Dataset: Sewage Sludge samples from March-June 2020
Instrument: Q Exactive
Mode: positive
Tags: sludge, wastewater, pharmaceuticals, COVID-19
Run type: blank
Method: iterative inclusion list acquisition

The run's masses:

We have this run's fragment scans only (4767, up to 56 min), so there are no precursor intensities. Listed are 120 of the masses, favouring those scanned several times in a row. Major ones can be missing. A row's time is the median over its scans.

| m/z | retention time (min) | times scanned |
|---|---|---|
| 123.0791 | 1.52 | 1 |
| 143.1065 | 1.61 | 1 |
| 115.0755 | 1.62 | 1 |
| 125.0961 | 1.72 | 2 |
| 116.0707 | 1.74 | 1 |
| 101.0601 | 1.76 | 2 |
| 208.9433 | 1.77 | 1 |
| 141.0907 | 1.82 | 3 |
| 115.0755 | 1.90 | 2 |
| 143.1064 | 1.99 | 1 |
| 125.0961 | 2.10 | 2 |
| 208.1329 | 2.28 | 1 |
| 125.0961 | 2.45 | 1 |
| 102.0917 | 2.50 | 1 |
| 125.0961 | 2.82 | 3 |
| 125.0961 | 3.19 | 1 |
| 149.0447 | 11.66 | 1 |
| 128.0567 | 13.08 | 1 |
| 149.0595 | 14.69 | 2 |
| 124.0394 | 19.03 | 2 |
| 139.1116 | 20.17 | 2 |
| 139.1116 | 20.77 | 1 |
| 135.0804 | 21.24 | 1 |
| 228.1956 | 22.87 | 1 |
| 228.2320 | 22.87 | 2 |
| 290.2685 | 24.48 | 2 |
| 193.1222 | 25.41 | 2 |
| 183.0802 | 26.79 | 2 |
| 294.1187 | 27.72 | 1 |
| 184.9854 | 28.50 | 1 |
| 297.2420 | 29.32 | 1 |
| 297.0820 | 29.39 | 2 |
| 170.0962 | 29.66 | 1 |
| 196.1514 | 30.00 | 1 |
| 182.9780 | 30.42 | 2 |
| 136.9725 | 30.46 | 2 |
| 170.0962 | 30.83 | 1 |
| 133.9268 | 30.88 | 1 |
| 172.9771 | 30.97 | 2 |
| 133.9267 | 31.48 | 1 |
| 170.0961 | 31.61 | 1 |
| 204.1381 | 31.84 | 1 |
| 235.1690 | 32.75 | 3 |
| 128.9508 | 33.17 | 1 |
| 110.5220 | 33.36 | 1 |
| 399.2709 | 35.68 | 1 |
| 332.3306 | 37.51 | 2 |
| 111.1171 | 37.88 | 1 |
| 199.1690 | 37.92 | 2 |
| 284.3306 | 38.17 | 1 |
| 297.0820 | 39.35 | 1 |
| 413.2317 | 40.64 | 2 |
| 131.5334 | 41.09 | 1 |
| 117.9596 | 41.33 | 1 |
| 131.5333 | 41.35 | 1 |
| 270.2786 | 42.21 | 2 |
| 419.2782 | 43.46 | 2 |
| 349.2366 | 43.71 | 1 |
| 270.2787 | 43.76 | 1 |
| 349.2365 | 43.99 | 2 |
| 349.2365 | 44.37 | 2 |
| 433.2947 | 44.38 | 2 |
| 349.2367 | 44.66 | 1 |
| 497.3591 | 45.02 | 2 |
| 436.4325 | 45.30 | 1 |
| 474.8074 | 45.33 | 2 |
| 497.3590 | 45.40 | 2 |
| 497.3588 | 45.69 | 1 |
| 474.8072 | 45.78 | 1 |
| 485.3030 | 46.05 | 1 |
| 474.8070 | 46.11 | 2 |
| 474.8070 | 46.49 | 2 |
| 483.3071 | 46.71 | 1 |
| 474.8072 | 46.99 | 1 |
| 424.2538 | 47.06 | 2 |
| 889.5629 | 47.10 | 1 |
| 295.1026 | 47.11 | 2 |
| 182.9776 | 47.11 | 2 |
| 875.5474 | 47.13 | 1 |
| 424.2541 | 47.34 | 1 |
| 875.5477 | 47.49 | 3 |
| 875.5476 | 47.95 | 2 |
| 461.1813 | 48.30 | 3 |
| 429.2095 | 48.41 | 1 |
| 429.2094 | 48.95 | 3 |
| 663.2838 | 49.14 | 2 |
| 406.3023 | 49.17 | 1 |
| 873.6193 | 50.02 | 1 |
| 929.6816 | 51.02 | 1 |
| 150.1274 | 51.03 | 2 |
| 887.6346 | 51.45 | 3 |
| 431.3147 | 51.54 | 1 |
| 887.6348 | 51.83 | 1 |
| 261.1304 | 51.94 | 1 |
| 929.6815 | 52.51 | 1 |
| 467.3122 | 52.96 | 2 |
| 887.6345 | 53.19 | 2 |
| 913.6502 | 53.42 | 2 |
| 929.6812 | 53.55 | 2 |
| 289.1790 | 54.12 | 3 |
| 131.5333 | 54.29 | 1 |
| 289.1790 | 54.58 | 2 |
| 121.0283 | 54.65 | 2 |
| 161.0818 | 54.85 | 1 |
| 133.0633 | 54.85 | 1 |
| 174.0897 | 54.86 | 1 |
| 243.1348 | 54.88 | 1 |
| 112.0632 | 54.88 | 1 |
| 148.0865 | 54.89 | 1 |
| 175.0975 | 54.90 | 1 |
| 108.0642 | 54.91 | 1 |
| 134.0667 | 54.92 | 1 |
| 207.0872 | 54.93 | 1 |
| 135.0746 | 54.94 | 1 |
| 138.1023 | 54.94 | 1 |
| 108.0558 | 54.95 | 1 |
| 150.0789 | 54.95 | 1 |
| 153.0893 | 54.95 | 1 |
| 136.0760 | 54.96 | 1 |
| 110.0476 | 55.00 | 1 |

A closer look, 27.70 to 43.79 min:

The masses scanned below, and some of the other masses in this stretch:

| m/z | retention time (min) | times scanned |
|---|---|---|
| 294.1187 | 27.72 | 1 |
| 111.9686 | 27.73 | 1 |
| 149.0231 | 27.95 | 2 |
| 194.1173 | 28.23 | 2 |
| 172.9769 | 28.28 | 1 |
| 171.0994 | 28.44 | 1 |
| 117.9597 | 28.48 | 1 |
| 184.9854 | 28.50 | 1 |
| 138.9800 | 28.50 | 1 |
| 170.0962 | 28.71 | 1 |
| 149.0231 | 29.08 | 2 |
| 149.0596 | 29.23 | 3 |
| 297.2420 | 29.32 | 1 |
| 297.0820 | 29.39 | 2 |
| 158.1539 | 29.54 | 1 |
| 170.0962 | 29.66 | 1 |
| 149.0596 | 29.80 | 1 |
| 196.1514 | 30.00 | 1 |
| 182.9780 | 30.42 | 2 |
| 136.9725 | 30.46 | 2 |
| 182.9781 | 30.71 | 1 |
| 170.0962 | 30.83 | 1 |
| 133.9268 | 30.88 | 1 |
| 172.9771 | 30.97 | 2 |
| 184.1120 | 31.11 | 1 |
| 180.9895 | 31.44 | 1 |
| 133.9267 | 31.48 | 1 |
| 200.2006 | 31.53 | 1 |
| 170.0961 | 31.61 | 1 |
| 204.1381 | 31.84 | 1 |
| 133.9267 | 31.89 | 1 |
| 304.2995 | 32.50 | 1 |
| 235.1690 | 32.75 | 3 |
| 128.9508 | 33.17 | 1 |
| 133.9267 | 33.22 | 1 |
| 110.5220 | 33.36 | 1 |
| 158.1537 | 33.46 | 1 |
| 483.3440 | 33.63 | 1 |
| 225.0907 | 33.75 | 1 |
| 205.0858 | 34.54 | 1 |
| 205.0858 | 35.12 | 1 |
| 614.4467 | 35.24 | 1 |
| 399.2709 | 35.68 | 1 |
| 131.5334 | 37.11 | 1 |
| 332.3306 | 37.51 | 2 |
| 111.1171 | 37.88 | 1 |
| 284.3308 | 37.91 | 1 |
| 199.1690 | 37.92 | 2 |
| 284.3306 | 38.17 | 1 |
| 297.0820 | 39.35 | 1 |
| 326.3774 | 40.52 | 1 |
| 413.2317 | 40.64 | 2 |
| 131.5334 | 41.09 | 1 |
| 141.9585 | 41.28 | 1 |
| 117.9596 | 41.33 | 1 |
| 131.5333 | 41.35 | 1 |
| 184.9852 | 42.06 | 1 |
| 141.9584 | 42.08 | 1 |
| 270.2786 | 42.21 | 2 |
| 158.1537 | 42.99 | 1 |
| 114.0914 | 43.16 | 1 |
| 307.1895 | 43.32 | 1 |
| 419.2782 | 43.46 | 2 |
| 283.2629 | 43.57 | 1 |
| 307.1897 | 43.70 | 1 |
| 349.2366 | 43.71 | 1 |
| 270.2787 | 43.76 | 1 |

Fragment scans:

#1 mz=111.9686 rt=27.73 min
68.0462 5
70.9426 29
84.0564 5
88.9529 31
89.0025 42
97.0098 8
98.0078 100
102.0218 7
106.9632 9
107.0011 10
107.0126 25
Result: Reads as inorganic or metal-containing ion. A better scan would help confirm this.

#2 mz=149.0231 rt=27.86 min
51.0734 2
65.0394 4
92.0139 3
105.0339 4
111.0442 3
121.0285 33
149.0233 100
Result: Ion formula C8H5O3+; adduct and structure open.
Peak formulas, by exact mass:
- m/z 65.0394 C5H5+ (C3O3 lost)
- m/z 105.0339 C7H5O+ (CO2 lost)
- m/z 121.0285 C7H5O2+ (CO lost)
- m/z 149.0233 C8H5O3+ precursor

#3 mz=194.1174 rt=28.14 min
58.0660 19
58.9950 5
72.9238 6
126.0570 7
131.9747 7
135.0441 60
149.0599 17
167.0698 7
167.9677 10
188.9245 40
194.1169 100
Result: Ion formula C11H16NO2+; adduct and structure open.
Ranked candidates for C11H15NO2 [M+H]+:
- 3,4-Methylenedioxy-N-methylamphetamine (MDMA), CNC(C)Cc1ccc2c(c1)OCO2 0.41
- 1,3-Benzodioxolylbutanamine, CCC(N)Cc1ccc2c(c1)OCO2 0.07
- Lobivine, CN(C)CCc1ccc2c(c1)OCO2 0.06
- 3,4-Methylenedioxyphentermine, CC(C)(N)Cc1ccc2c(c1)OCO2 0.04
- other 0.42
Peak formulas, by exact mass:
- m/z 58.0660 C3H8N+ (C8H8O2 lost)
- m/z 135.0441 C8H7O2+ (C3H9N lost)
- m/z 149.0599 C9H9O2+ (C2H7N lost)
- m/z 194.1169 C11H16NO2+ precursor

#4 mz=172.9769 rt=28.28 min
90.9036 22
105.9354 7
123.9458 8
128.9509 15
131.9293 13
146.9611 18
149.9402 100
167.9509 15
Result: Reads as inorganic or metal-containing ion.

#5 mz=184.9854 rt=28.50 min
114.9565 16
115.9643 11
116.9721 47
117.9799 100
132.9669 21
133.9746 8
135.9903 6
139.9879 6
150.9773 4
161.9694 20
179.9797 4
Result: Reads as inorganic or metal-containing ion.

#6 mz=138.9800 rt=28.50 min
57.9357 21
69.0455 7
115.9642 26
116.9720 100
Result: Reads as inorganic or metal-containing ion.

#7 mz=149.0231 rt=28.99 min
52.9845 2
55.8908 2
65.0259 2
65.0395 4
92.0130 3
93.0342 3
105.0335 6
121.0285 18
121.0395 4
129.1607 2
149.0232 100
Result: Ion formula C8H5O3+; adduct and structure open.
Peak formulas, by exact mass:
- m/z 65.0395 C5H5+ (C3O3 lost)
- m/z 93.0342 C6H5O+ (C2O2 lost)
- m/z 105.0335 C7H5O+ (CO2 lost)
- m/z 121.0285 C7H5O2+ (CO lost)
- m/z 149.0232 C8H5O3+ precursor

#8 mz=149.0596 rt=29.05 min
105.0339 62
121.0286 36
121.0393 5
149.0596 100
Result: Likely formula C9H8O2 ([M+H]+, ion C9H9O2+).
Peak formulas, by exact mass:
- m/z 105.0339 C7H5O+ (C2H4O lost)
- m/z 121.0286 C7H5O2+ (C2H4 lost)
- m/z 149.0596 C9H9O2+ precursor

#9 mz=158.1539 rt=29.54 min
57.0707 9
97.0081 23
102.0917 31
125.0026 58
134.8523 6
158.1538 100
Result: Likely formula C9H19NO ([M+H]+, ion C9H20NO+).

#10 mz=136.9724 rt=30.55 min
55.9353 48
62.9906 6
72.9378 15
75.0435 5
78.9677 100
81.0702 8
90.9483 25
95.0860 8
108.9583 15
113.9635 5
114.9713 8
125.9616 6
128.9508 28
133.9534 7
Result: Ion formula C3H5O2S2+; adduct and structure open. Possibly formed in the source.

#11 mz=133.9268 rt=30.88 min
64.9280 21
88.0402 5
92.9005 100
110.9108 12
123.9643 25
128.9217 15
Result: Reads as inorganic or metal-containing ion.

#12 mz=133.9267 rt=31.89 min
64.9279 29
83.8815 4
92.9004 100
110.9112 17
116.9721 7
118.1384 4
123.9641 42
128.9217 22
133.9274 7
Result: Reads as inorganic or metal-containing ion.

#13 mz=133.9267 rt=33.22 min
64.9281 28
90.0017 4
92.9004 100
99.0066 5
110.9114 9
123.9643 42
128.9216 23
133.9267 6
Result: Reads as inorganic or metal-containing ion.

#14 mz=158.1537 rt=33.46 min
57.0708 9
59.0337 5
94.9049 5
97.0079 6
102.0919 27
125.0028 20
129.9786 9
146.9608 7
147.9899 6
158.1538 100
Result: Likely formula C9H19NO ([M+H]+, ion C9H20NO+).

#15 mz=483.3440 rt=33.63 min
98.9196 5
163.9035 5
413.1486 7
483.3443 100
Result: Ion formula C29H48NaO4+; adduct and structure open. This ion alone may not settle the call.

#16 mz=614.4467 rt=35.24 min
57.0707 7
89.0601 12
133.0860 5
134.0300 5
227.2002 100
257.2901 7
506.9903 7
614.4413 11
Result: Likely formula C30H60O11 ([M+NH4]+, ion C30H64NO11+).
Ranked candidates for C30H60O11 [M+NH4]+:
- CCCCCCCCCCCC(=O)OCCOCCOCCOCCOCCOCCOCCOCCOCCO 0.59
- other 0.41
Peak formulas, by exact mass:
- m/z 57.0707 C4H9+
- m/z 89.0601 C4H9O2+
- m/z 133.0860 C6H13O3+
- m/z 227.2002 C14H27O2+

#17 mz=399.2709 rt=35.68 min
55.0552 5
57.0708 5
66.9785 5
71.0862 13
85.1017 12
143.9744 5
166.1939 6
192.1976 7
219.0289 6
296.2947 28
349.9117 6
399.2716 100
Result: Formula: undetermined. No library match.

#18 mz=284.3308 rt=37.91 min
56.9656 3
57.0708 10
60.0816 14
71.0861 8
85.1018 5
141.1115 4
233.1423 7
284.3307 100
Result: Ion formula C19H42N+; adduct and structure open.
Peak formulas, by exact mass:
- m/z 57.0708 C4H9+
- m/z 60.0816 C3H10N+
- m/z 71.0861 C5H11+
- m/z 85.1018 C6H13+ (C13H29N lost)
- m/z 284.3307 C19H42N+ precursor

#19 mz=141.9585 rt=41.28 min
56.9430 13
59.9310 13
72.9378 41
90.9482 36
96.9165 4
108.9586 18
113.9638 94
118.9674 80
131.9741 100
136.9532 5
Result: Reads as inorganic or metal-containing ion.

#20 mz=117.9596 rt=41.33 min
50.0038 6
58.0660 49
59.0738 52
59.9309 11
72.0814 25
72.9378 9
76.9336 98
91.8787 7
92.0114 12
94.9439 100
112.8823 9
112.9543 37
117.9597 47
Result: Reads as inorganic or metal-containing ion.

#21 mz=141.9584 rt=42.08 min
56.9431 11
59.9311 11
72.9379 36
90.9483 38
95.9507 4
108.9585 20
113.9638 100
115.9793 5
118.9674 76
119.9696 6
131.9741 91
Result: Reads as inorganic or metal-containing ion.

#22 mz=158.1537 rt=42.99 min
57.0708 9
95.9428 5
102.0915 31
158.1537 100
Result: Likely formula C9H19NO ([M+H]+, ion C9H20NO+).
Ranked candidates for C9H19NO [M+H]+:
- N-tert-butyl-2,2-dimethylpropanamide, CC(C)(C)NC(=O)C(C)(C)C 0.14
- N,N-dibutylformamide, CCCCN(C=O)CCCC 0.06
- 3-(tert-butylamino)pentan-2-one, CCC(NC(C)(C)C)C(C)=O 0.06
- other 0.74
Peak formulas, by exact mass:
- m/z 57.0708 C4H9+ (C5H11NO lost)
- m/z 102.0915 C5H12NO+ (C4H8 lost)
- m/z 158.1537 C9H20NO+ precursor

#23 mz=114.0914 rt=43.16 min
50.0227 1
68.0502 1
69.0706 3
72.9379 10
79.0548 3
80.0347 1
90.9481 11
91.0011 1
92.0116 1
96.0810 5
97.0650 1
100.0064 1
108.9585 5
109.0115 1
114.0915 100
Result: Ion formula probably C6H12NO+.

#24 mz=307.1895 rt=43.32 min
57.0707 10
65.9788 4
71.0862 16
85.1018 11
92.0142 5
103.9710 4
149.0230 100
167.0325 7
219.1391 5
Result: Likely formula C18H26O4 ([M+H]+, ion C18H27O4+).
Peak formulas, by exact mass:
- m/z 57.0707 C4H9+
- m/z 71.0862 C5H11+
- m/z 85.1018 C6H13+
- m/z 149.0230 C8H5O3+ (C10H22O lost)
- m/z 219.1391 C14H19O2+ (C4H8O2 lost)

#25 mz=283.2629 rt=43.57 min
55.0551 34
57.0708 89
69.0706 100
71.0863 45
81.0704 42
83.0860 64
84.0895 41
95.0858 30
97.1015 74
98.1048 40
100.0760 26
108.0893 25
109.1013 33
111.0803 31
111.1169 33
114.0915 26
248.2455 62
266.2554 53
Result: Ion formula C18H35O2+; adduct and structure open.
Peak formulas, by exact mass:
- m/z 55.0551 C4H7+
- m/z 57.0708 C4H9+
- m/z 69.0706 C5H9+
- m/z 71.0863 C5H11+
- m/z 81.0704 C6H9+
- m/z 83.0860 C6H11+
- m/z 95.0858 C7H11+ (C11H24O2 lost)
- m/z 97.1015 C7H13+ (C11H22O2 lost)
- m/z 109.1013 C8H13+ (C10H22O2 lost)
- m/z 111.0803 C7H11O+ (C11H24O lost)
- m/z 111.1169 C8H15+ (C10H20O2 lost)

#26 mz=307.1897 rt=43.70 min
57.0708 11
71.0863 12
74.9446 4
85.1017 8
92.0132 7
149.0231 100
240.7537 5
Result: Likely formula C18H26O4 ([M+H]+, ion C18H27O4+).
Peak formulas, by exact mass:
- m/z 57.0708 C4H9+
- m/z 71.0863 C5H11+
- m/z 85.1017 C6H13+
- m/z 149.0231 C8H5O3+ (C10H22O lost)

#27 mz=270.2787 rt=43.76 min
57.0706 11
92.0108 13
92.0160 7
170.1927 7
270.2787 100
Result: Ion formula probably C17H36NO+.

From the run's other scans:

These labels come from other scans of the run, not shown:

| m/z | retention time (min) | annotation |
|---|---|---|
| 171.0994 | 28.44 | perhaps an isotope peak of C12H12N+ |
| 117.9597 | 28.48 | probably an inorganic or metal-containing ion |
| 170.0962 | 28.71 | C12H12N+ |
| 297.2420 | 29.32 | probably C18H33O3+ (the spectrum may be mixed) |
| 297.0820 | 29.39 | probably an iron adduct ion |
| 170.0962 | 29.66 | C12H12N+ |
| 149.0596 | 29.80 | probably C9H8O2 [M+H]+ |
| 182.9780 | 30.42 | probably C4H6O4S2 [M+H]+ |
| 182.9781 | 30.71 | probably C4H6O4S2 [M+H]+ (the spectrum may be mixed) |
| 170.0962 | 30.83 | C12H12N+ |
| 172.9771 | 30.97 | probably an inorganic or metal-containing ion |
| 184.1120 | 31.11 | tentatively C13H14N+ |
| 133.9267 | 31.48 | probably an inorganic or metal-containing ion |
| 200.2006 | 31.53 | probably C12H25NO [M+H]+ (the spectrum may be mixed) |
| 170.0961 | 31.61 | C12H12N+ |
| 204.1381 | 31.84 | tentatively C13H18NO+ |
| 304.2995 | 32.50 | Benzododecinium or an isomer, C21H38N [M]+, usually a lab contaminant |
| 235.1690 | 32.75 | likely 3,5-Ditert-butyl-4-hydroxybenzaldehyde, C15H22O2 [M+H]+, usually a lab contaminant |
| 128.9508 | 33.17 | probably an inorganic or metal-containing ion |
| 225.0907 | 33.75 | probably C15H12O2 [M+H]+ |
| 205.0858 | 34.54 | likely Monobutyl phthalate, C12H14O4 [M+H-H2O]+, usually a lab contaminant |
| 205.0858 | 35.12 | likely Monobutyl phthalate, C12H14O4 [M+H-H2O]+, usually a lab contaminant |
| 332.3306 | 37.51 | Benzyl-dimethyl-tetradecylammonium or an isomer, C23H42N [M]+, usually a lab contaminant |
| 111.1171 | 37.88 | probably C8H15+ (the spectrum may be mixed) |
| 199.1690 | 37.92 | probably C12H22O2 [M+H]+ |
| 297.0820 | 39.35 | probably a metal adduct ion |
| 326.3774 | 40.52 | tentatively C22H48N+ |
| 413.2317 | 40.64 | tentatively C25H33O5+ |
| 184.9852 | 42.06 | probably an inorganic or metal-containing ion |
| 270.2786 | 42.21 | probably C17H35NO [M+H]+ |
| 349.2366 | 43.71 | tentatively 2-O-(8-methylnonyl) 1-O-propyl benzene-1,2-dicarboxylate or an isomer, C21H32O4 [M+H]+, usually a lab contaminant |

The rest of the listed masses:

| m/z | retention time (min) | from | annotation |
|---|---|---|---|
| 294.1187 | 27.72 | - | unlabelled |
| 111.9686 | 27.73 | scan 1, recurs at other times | probably an inorganic or metal-containing ion (perhaps background, or a peak's tail) |
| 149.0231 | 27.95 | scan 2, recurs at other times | C8H5O3+ (perhaps background, or a peak's tail) |
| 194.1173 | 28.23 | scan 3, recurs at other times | C11H16NO2+ (perhaps background, or a peak's tail) |
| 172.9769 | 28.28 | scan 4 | probably an inorganic or metal-containing ion |
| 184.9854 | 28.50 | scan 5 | probably an inorganic or metal-containing ion |
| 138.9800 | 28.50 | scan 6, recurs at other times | probably an inorganic or metal-containing ion (perhaps background, or a peak's tail) |
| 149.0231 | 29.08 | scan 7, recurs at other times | C8H5O3+ (perhaps background, or a peak's tail) |
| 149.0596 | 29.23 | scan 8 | probably C9H8O2 [M+H]+ |
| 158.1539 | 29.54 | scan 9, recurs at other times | probably C9H19NO [M+H]+ (perhaps background, or a peak's tail) |
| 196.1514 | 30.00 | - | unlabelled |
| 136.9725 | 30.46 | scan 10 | probably C3H5O2S2+ |
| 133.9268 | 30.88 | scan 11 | probably an inorganic or metal-containing ion |
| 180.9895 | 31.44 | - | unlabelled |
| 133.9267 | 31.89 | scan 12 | probably an inorganic or metal-containing ion |
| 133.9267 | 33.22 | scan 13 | probably an inorganic or metal-containing ion |
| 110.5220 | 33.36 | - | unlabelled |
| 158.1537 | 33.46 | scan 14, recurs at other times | probably C9H19NO [M+H]+ (perhaps background, or a peak's tail) |
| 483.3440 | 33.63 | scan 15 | probably C29H48NaO4+ |
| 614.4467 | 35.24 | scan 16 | probably C30H60O11 [M+NH4]+ |
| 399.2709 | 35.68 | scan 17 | unlabelled |
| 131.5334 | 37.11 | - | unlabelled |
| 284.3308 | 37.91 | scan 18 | C19H42N+ |
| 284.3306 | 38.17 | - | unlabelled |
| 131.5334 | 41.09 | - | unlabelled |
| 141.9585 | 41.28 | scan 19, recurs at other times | probably an inorganic or metal-containing ion (perhaps background, or a peak's tail) |
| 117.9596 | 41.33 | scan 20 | probably an inorganic or metal-containing ion |
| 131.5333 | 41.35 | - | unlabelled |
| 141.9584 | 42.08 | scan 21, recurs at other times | probably an inorganic or metal-containing ion (perhaps background, or a peak's tail) |
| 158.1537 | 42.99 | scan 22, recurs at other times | probably C9H19NO [M+H]+ (perhaps background, or a peak's tail) |
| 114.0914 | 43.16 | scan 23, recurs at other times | tentatively C6H12NO+ (perhaps background, or a peak's tail) |
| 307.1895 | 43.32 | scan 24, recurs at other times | probably C18H26O4 [M+H]+ (perhaps background, or a peak's tail) |
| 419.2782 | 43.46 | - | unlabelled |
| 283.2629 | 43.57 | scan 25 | C18H35O2+ |
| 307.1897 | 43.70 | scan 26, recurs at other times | probably C18H26O4 [M+H]+ (perhaps background, or a peak's tail) |
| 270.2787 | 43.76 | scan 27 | tentatively C17H36NO+ |